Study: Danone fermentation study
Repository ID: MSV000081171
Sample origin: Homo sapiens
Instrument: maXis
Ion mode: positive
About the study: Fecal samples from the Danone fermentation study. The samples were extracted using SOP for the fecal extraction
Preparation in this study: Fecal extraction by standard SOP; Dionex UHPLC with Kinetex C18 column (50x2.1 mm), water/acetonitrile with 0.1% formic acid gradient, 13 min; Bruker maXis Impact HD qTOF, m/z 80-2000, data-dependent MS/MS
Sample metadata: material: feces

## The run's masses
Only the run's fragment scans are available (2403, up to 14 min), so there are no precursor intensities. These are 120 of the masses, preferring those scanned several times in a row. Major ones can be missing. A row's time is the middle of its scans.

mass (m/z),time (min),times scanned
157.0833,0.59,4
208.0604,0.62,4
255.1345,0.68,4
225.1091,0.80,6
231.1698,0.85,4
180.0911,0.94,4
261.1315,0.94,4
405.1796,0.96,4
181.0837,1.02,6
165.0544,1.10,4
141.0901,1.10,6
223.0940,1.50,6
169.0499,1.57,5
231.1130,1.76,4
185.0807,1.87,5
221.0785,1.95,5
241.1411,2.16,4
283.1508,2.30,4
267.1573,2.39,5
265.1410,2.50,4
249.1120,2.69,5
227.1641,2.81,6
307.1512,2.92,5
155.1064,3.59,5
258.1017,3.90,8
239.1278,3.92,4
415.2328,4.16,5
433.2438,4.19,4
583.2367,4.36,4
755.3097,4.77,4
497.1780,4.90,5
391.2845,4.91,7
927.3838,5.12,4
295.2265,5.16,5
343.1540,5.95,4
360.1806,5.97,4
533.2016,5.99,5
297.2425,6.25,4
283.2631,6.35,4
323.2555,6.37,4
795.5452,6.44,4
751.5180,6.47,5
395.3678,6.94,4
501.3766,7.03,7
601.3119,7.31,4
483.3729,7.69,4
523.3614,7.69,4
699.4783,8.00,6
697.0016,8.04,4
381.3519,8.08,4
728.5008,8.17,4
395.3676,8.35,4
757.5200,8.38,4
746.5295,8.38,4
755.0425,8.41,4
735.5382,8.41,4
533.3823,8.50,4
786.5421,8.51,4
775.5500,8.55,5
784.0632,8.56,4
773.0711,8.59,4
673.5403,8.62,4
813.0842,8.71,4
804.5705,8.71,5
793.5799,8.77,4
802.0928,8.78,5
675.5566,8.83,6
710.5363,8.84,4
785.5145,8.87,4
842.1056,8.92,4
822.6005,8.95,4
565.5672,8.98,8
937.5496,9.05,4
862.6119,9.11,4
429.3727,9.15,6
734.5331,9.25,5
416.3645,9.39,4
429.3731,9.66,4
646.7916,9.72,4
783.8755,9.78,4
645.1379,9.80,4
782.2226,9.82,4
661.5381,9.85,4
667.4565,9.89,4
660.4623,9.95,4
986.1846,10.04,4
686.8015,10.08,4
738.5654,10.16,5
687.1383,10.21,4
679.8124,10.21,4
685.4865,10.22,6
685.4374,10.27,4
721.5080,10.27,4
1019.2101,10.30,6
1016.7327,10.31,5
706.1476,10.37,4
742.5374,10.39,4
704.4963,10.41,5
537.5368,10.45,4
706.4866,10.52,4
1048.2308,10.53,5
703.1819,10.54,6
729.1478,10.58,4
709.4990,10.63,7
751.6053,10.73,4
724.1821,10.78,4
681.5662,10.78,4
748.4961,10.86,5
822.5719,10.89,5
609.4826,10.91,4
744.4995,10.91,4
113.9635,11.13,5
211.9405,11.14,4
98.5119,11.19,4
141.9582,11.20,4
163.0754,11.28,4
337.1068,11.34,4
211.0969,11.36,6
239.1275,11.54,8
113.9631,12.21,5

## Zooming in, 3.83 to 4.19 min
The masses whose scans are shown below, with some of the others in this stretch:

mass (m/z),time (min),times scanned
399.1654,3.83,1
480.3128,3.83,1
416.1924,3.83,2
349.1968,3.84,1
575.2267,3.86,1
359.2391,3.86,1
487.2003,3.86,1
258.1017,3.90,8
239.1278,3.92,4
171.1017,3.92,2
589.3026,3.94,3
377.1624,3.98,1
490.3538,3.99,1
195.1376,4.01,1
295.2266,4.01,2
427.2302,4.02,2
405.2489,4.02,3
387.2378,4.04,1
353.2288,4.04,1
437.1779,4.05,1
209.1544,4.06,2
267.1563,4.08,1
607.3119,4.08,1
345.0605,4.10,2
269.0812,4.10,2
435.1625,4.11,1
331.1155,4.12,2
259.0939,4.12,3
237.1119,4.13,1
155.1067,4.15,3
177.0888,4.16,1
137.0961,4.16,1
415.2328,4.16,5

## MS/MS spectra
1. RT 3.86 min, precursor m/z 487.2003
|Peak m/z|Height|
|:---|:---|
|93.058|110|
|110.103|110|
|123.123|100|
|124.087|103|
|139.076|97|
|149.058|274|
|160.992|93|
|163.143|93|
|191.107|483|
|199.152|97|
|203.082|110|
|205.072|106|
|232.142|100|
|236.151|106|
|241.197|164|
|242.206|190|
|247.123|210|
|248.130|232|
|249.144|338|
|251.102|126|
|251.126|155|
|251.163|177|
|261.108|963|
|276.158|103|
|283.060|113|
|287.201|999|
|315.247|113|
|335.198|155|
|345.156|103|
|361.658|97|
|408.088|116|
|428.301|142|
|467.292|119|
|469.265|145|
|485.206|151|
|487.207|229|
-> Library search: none. No formula scored well. Fragments with one fitting formula: 124.087 C6H10N3+.

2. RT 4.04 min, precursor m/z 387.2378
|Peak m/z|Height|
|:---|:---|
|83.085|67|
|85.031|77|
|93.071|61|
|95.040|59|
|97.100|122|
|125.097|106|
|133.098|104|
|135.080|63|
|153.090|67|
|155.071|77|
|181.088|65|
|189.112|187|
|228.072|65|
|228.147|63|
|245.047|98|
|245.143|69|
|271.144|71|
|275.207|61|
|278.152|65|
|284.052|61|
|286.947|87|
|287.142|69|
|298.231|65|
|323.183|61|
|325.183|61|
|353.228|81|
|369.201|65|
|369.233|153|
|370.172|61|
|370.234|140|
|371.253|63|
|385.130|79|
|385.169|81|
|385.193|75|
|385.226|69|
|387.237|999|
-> Tentative composition C20H35O7+.

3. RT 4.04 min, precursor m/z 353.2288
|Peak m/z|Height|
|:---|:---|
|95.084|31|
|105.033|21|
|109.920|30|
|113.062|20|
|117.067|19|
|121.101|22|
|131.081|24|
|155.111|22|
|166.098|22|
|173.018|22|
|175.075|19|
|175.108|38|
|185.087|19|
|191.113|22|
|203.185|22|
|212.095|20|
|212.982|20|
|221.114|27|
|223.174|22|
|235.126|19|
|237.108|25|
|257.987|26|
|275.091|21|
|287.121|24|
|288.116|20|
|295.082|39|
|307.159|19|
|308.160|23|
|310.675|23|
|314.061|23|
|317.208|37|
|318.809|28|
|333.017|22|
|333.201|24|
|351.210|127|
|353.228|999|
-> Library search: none. No formula scored well. Losses from the precursor: 2 H2O to 317.208. Fragments with one fitting formula: 131.081 C5H11N2O2+, 121.101 C9H13+.

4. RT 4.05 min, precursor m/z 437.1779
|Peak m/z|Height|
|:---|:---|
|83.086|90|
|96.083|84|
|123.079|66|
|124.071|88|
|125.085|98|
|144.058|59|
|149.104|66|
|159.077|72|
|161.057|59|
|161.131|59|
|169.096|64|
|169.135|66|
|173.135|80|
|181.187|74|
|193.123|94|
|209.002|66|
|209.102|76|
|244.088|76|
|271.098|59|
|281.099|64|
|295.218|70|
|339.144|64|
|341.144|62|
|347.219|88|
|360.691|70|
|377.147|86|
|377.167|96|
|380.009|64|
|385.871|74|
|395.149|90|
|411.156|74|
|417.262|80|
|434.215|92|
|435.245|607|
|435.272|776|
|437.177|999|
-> Tentative composition C20H30NaO9+. A better scan would help confirm this.

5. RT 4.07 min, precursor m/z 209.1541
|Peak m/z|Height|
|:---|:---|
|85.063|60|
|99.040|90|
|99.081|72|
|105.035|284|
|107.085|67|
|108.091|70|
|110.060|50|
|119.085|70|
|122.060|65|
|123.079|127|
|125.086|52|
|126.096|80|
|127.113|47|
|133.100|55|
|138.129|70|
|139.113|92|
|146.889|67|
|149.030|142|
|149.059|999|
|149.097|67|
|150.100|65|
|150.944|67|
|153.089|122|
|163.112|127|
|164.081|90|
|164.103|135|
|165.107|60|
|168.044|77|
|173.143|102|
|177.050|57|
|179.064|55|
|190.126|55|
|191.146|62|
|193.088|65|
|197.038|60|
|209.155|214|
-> Tentative composition C13H21O2+. Some main peaks are unassigned, so the spectrum may be mixed.

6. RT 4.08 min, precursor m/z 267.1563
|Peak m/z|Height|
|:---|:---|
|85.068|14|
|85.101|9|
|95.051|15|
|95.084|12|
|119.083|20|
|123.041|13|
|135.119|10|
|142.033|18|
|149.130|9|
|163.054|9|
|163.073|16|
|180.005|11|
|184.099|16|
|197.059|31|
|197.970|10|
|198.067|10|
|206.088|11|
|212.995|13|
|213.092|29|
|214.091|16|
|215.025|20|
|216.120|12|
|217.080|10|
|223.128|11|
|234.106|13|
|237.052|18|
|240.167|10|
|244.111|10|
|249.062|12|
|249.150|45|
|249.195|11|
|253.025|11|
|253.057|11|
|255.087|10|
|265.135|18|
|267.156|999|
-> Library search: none. No formula scored well. Fragments with one fitting formula: 85.101 C6H13+.

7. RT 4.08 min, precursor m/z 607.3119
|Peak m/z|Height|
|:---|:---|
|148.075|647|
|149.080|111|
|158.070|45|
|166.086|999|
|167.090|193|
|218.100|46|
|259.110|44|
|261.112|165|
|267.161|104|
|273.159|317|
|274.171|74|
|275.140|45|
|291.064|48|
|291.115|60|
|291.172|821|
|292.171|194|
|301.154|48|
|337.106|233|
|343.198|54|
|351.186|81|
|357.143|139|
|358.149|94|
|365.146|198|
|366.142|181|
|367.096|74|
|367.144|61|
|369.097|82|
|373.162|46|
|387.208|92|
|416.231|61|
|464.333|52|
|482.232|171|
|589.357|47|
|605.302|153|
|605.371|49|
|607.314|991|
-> Tentative composition C33H43N4O7+. A better scan would help confirm this.
Annotated peaks:
- 148.075 C9H10NO+
- 158.070 C9H8N3+
- 166.086 C9H12NO2+
- 261.112 C15H17O4+
- 267.161 C16H19N4+
- 273.159 C16H21N2O2+
- 275.140 C15H19N2O3+
- 301.154 C17H21N2O3+
- 337.106 C20H17O5+
- 343.198 C15H27N4O5+
- 351.186 C25H23N2+
- 357.143 C19H21N2O5+
- 365.146 C16H21N4O6+
- 366.142 C17H22N2O7+•
- 369.097 C20H17O7+
- 387.208 C25H27N2O2+
- 482.232 C31H32NO4+
- 607.314 precursor

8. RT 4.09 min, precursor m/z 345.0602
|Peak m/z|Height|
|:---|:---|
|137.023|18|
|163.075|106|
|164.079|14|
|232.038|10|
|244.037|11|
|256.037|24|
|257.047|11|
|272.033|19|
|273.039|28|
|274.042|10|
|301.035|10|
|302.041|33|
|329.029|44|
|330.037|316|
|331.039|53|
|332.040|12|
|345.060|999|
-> C17H13O8+; most likely C17H12O8 as [M+H]+. No structure assigned.
Annotated peaks:
- 137.023 C7H5O3+
- 273.039 C14H9O6+ (C3H4O2 lost)
- 302.041 C15H10O7+•
- 329.029 C16H9O8+ (CH4 lost)
- 330.037 C16H10O8+•
- 345.060 precursor
Ranked candidates for C17H12O8 [M+H]+:
- 5,3',4'-Trihydroxy-3-methoxy-6,7-methylenedioxyflavone, COc1c(-c2ccc(O)c(O)c2)oc2cc3c(c(O)c2c1=O)OCO3: 0.48
- Wharangin, COc1c(-c2ccc(O)c(O)c2)oc2c3c(cc(O)c2c1=O)OCO3: 0.06
- not listed: 0.46

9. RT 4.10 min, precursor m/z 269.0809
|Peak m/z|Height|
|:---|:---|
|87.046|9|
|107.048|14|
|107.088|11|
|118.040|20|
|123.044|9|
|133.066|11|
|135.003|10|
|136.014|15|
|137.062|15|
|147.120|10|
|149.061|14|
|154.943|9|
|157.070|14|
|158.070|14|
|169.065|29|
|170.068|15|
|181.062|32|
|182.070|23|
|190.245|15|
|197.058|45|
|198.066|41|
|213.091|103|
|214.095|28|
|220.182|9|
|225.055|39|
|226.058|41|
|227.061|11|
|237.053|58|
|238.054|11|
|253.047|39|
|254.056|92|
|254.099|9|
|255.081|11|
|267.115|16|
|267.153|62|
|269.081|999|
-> Likely Formononetin, COc1ccc(-c2coc3cc(O)ccc3c2=O)cc1 or a close isomer (C16H12O4, [M+H]+).

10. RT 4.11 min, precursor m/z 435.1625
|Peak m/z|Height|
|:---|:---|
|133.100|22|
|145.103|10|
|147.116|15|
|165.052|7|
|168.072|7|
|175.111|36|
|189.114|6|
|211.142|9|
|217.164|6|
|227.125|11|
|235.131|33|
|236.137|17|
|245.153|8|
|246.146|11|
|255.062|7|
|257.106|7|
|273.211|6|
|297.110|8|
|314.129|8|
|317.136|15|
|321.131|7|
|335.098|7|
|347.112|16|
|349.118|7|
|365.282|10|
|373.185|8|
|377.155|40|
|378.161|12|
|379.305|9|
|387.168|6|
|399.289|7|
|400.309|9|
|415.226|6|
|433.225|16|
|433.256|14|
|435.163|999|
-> Tentative composition C20H28NaO9+.

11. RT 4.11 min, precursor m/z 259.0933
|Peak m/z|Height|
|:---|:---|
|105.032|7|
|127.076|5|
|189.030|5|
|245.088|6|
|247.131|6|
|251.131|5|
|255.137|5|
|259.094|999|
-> Composition C13H16NaO4+; not identified further. A better scan would help confirm this.

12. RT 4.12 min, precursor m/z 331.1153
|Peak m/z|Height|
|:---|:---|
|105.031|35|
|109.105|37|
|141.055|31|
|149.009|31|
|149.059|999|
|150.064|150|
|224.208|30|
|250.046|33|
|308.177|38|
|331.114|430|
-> Tentative composition C16H20NaO6+.
Annotated peaks:
- 149.059 C9H9O2+
- 331.114 precursor

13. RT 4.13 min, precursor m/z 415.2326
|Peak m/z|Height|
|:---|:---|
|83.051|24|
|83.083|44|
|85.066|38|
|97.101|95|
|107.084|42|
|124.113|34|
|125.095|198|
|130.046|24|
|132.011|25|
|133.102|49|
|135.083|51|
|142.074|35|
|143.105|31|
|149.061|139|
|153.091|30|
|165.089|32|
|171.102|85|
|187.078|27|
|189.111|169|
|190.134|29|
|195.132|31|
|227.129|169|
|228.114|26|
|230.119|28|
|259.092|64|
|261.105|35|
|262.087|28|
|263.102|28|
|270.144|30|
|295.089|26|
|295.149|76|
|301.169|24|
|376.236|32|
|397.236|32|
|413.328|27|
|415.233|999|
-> Composition C21H35O8+; not identified further. A better scan would help confirm this.

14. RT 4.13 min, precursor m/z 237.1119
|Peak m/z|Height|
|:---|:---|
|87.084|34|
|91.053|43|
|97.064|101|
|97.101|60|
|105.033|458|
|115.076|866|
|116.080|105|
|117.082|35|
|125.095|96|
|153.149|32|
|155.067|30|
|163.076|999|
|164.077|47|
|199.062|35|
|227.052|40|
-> C13H17O4+; most likely C13H16O4 as [M+H]+. No structure assigned. Likely class: Benzene and substituted derivatives. A better scan would help confirm this.
Annotated peaks:
- 97.064 C6H9O+
- 97.101 C7H13+
- 105.033 C7H5O+
- 115.076 C6H11O2+
- 163.076 C10H11O2+ (C3H6O2 lost)

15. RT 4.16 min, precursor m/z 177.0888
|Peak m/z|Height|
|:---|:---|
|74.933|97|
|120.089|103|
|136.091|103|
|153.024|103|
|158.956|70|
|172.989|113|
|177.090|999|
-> Tentative composition C9H14NaO2+. A better scan would help confirm this.

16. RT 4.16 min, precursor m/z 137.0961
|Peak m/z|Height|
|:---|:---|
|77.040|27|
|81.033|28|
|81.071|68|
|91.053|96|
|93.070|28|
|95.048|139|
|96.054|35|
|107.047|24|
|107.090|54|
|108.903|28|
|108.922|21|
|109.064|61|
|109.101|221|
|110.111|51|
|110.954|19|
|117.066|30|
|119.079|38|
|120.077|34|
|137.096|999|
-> Composition C9H13O+; not identified further. A better scan would help confirm this.
Annotated peaks:
- 81.033 C5H5O+ (C4H8 lost)
- 81.071 C6H9+ (C3H4O lost)
- 93.070 C7H9+ (C2H4O lost)
- 95.048 C6H7O+ (C3H6 lost)
- 109.064 C7H9O+ (C2H4 lost)
- 109.101 C8H13+ (CO lost)
- 137.096 precursor

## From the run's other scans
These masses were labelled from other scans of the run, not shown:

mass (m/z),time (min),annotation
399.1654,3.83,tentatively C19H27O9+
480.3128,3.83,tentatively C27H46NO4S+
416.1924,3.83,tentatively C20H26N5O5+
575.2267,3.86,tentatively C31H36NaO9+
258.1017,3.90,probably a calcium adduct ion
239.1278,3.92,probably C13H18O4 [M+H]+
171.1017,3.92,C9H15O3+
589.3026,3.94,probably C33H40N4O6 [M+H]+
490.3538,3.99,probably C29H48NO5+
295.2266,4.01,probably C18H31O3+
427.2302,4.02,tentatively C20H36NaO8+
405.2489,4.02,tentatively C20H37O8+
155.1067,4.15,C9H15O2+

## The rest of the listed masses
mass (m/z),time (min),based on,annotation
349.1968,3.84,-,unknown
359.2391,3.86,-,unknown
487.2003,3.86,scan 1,unknown
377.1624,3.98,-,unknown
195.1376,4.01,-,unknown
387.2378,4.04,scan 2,tentatively C20H35O7+
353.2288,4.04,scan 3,unknown
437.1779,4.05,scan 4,tentatively C20H30NaO9+
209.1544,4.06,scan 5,tentatively C13H21O2+ (the spectrum may be mixed)
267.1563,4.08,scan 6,unknown
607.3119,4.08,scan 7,tentatively C33H43N4O7+
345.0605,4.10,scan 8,probably C17H12O8 [M+H]+
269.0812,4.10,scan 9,"likely Formononetin or an isomer, C16H12O4 [M+H]+"
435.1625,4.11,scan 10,tentatively C20H28NaO9+
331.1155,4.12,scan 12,tentatively C16H20NaO6+
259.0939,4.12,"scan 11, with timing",probably [M+Na]+ of the molecule that gives 237.1119 (C13H16O4)
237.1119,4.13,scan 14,probably C13H16O4 [M+H]+
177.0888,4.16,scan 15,tentatively C9H14NaO2+
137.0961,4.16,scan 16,probably C9H13O+
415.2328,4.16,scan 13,probably C21H35O8+

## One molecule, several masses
- At 4.13 min, 2 masses probably come from one molecule, C13H16O4: 237.1119 [M+H]+ and 259.0939 [M+Na]+.